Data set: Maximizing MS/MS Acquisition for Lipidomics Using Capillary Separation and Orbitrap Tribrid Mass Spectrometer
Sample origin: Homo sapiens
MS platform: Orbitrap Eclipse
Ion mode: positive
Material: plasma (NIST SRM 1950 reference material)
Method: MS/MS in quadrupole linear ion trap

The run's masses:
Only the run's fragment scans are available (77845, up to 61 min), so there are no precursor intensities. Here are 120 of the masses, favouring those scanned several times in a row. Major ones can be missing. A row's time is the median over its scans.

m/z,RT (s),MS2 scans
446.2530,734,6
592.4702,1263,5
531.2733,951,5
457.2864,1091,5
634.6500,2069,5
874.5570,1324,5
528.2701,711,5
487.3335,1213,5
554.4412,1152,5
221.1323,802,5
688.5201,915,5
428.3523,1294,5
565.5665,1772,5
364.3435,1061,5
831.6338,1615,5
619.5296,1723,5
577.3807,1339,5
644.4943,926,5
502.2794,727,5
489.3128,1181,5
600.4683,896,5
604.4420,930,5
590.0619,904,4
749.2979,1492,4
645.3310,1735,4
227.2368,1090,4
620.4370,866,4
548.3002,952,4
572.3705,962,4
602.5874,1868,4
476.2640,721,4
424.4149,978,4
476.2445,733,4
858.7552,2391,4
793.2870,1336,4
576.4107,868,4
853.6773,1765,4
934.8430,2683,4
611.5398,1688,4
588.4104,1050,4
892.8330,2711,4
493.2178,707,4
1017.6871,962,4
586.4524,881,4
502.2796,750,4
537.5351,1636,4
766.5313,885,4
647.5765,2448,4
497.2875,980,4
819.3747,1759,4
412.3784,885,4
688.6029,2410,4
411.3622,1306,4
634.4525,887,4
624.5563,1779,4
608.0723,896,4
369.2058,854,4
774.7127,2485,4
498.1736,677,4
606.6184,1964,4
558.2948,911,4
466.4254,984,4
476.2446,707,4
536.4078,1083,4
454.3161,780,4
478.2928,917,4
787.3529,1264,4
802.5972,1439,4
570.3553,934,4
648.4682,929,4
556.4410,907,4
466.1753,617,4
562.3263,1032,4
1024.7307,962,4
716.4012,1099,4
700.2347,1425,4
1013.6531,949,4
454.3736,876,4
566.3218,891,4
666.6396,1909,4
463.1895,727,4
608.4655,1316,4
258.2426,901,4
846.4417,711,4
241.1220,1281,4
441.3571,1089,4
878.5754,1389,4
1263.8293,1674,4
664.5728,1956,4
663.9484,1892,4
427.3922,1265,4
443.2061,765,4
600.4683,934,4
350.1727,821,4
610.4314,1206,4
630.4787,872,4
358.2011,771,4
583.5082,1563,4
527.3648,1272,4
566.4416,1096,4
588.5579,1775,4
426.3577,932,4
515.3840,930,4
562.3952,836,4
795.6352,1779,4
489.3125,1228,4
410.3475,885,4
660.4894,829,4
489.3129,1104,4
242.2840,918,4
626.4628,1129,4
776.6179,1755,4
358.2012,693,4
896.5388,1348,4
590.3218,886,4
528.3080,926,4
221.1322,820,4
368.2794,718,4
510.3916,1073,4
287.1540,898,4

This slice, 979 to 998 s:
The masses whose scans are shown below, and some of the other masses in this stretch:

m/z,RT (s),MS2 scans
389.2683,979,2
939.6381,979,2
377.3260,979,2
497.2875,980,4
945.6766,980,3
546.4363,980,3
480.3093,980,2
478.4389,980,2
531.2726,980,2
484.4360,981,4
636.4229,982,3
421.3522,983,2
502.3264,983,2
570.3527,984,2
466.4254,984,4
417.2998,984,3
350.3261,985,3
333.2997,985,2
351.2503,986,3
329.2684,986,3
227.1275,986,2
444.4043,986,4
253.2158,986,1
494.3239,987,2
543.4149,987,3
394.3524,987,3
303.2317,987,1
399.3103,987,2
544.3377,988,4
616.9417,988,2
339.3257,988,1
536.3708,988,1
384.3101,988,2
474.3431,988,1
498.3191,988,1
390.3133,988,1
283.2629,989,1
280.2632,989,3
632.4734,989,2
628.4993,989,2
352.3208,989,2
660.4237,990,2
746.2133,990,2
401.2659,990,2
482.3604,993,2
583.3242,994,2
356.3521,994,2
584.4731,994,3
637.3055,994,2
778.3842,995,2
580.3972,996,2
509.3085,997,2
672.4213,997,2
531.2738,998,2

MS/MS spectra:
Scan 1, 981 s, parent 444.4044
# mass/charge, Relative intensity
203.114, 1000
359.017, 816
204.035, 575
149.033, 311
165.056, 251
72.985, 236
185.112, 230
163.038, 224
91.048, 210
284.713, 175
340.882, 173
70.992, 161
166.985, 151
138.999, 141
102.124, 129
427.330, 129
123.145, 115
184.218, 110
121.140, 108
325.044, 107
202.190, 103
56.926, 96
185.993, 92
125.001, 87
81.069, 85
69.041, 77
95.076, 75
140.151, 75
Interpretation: Best ion formula, uncertain: C26H54NO4+. Some main peaks are unassigned, so the spectrum may be mixed.

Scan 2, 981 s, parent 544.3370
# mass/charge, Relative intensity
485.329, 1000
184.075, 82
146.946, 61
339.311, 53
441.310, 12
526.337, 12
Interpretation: Ion formula C26H52NNaO7P+; adduct and structure open. This scan alone may not settle the call.

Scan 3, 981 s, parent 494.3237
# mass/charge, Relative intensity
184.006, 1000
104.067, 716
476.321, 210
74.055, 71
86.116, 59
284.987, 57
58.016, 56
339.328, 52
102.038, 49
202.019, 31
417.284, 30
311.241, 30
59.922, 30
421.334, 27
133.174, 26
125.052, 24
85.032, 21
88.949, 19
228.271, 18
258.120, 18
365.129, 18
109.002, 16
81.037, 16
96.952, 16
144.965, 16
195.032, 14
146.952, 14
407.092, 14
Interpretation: Best ion formula, uncertain: C24H49NO7P+.

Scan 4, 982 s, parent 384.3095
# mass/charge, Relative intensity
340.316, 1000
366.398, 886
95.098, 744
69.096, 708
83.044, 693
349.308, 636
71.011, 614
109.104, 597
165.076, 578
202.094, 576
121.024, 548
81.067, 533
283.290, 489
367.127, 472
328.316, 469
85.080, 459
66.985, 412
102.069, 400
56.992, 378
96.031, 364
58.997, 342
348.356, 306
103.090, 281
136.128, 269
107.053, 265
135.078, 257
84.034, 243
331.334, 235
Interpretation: Best ion formula, uncertain: C22H42NO4+. This scan alone may not settle the call. Some main peaks are unassigned, so the spectrum may be mixed.

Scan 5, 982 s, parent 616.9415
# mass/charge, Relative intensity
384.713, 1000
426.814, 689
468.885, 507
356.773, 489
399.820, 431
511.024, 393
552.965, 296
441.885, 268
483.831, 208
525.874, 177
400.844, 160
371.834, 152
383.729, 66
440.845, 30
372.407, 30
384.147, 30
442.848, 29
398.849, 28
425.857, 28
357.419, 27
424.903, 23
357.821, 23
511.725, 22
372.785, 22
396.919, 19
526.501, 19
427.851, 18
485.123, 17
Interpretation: Reads as inorganic or metal-containing ion.

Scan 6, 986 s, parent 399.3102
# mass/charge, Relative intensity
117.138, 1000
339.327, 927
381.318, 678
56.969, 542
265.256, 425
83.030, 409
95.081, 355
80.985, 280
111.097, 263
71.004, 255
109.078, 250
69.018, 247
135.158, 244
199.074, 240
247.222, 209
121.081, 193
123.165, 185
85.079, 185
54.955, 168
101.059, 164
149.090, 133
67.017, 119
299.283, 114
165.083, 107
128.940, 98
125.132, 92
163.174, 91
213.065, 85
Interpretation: Ion formula C23H43O5+; adduct and structure open. This scan alone may not settle the call. Some main peaks are unassigned, so the spectrum may be mixed.

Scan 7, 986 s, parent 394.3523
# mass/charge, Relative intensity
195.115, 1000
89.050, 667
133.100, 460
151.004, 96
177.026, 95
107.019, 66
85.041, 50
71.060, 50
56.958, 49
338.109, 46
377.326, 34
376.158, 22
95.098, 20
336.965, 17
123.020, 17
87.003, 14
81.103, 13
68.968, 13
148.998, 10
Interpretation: Ion formula C21H48NO5+; adduct and structure open. This scan alone may not settle the call.

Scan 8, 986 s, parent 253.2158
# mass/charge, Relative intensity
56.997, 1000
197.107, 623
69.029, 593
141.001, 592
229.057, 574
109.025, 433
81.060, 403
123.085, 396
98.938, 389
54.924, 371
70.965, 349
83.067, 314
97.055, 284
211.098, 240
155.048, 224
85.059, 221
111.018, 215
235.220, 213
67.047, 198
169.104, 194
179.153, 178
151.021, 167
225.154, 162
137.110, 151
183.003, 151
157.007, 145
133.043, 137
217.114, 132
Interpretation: Best ion formula, uncertain: C16H29O2+. Some main peaks are unassigned, so the spectrum may be mixed.

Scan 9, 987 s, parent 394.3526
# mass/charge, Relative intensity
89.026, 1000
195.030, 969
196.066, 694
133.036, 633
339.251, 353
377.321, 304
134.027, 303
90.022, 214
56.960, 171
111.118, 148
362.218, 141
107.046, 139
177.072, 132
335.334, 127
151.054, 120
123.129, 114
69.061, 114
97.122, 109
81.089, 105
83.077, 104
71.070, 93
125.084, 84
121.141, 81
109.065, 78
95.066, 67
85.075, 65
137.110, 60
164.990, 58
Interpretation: Ion formula C21H48NO5+; adduct and structure open. This scan alone may not settle the call.

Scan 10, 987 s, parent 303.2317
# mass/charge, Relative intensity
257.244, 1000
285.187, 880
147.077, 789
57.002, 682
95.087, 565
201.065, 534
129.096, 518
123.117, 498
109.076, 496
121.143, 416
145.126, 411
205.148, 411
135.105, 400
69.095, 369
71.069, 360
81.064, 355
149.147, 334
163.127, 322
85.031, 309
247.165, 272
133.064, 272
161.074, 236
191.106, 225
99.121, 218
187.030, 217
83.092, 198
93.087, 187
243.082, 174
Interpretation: Best ion formula, uncertain: C20H31O2+. Some main peaks are unassigned, so the spectrum may be mixed.

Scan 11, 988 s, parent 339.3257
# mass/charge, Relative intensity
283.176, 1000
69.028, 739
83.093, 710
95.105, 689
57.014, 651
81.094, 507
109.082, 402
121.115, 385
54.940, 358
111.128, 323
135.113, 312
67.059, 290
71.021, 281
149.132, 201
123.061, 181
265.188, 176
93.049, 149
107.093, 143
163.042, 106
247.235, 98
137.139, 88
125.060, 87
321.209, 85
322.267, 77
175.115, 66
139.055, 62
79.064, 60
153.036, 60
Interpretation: Best ion formula, uncertain: C22H43O2+. Some main peaks are unassigned, so the spectrum may be mixed.

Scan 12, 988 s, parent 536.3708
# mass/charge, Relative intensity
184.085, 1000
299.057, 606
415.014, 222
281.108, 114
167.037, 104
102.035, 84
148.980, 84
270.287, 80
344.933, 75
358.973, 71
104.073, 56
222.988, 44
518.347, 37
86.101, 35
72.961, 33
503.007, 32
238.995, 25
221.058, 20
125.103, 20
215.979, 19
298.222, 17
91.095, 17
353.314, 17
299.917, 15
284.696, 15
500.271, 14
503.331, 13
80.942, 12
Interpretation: Best ion formula, uncertain: C27H55NO7P+.

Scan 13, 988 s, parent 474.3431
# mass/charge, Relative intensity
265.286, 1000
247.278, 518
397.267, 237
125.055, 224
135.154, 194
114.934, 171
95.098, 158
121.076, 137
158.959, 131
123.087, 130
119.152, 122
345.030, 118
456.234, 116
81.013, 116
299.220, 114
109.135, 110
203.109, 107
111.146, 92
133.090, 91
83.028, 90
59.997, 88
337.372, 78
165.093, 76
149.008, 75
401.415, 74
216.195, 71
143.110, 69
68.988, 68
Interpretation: No confident formula. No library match.

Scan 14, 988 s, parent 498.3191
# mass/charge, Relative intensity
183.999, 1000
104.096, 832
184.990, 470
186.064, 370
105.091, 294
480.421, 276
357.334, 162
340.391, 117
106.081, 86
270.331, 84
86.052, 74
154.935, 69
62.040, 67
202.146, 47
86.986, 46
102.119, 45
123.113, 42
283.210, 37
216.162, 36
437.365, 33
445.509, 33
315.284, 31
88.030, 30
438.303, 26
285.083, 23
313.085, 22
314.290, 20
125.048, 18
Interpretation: Best ion formula, uncertain: C23H49NO8P+.
Peak assignments:
  m/z 105.091 C5H13O2+
  m/z 183.999 C3H7NO6P+
  m/z 357.334 C22H45O3+

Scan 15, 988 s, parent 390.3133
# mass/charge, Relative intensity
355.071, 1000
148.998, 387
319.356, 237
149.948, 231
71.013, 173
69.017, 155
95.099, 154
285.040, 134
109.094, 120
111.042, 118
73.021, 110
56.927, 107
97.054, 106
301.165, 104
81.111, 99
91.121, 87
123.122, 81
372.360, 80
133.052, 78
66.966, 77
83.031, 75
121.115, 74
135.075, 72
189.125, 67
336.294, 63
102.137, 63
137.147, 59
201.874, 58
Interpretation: No confident formula. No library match.

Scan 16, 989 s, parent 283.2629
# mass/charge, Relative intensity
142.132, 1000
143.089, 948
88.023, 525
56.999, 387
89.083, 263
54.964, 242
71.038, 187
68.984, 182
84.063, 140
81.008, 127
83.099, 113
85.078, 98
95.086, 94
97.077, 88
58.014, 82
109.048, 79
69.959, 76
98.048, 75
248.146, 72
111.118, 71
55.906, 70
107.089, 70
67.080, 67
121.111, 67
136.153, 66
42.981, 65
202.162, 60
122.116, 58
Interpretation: Best ion formula, uncertain: C18H35O2+. Some main peaks are unassigned, so the spectrum may be mixed.

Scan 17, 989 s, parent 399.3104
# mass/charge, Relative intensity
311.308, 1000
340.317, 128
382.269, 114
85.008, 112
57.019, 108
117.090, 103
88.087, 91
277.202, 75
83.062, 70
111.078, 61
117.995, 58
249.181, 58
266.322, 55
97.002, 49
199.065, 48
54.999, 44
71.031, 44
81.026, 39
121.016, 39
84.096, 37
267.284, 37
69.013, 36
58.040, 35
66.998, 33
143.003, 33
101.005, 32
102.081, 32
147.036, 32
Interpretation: Ion formula C23H43O5+; adduct and structure open. This scan alone may not settle the call. Some main peaks are unassigned, so the spectrum may be mixed.

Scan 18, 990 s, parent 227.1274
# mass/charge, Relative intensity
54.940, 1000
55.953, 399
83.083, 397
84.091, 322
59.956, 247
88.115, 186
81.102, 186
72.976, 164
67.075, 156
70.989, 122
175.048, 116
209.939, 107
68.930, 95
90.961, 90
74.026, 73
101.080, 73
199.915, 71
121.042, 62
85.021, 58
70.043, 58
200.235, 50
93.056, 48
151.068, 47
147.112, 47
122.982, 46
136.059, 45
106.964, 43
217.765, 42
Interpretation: Best ion formula, uncertain: C12H19O4+. This scan alone may not settle the call. Some main peaks are unassigned, so the spectrum may be mixed.

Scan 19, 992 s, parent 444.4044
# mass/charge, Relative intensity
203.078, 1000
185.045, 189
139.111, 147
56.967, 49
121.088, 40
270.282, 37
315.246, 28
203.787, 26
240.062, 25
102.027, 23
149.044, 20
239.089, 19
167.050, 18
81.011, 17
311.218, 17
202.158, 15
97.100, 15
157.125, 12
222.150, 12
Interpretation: Ion formula C26H54NO4+; adduct and structure open. This scan alone may not settle the call. Some main peaks are unassigned, so the spectrum may be mixed.

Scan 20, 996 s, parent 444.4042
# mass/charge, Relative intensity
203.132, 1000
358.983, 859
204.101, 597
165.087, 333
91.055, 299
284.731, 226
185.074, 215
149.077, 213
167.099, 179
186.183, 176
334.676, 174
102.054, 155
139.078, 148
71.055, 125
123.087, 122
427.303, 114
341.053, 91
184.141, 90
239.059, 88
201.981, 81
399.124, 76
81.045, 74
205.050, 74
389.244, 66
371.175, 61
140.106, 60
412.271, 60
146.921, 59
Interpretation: Best ion formula, uncertain: C26H54NO4+. Some main peaks are unassigned, so the spectrum may be mixed.

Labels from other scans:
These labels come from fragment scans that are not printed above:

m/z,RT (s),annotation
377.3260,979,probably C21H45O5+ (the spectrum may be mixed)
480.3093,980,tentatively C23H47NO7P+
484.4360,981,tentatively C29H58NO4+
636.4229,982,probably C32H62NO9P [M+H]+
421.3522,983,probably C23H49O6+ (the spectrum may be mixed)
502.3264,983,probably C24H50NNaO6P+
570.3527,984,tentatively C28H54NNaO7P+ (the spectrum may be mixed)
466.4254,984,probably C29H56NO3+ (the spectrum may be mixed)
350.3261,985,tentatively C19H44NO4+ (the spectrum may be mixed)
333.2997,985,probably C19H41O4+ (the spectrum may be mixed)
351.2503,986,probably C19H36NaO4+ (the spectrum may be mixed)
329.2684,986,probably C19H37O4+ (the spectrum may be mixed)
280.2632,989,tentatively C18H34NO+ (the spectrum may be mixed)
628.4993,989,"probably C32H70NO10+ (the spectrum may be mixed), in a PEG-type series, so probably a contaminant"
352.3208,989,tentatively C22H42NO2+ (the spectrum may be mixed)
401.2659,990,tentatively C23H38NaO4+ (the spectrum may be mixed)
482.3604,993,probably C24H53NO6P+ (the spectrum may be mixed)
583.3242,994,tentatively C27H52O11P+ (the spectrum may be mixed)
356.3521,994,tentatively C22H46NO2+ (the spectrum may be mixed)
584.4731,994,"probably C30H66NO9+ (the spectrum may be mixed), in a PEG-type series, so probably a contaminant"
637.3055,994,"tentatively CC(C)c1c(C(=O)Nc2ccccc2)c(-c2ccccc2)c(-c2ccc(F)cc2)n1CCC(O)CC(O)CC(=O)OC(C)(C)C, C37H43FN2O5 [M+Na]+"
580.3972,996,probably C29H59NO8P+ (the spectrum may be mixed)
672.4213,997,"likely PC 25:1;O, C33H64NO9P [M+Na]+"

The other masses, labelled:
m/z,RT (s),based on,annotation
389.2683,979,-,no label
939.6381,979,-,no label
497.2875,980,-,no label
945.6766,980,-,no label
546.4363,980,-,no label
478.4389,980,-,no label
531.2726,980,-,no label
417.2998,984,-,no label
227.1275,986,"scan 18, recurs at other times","tentatively C12H19O4+ (the spectrum may be mixed) (perhaps background, or a peak's tail)"
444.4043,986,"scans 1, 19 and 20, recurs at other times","tentatively C26H54NO4+ (the spectrum may be mixed) (perhaps background, or a peak's tail)"
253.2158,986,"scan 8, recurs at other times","tentatively C16H29O2+ (the spectrum may be mixed) (perhaps background, or a peak's tail)"
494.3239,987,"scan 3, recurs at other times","tentatively C24H49NO7P+ (perhaps background, or a peak's tail)"
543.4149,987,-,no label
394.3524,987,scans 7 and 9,probably C21H48NO5+
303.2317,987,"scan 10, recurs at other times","tentatively C20H31O2+ (the spectrum may be mixed) (perhaps background, or a peak's tail)"
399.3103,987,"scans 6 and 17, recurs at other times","probably C23H43O5+ (the spectrum may be mixed) (perhaps background, or a peak's tail)"
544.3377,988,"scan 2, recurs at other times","probably C26H52NNaO7P+ (perhaps background, or a peak's tail)"
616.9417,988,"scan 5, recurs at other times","probably an inorganic or metal-containing ion (perhaps background, or a peak's tail)"
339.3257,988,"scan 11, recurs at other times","tentatively C22H43O2+ (the spectrum may be mixed) (perhaps background, or a peak's tail)"
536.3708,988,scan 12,tentatively C27H55NO7P+
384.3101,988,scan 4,tentatively C22H42NO4+ (the spectrum may be mixed)
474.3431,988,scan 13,no label
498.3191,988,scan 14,tentatively C23H49NO8P+
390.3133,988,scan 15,no label
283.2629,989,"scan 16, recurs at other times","tentatively C18H35O2+ (the spectrum may be mixed) (perhaps background, or a peak's tail)"
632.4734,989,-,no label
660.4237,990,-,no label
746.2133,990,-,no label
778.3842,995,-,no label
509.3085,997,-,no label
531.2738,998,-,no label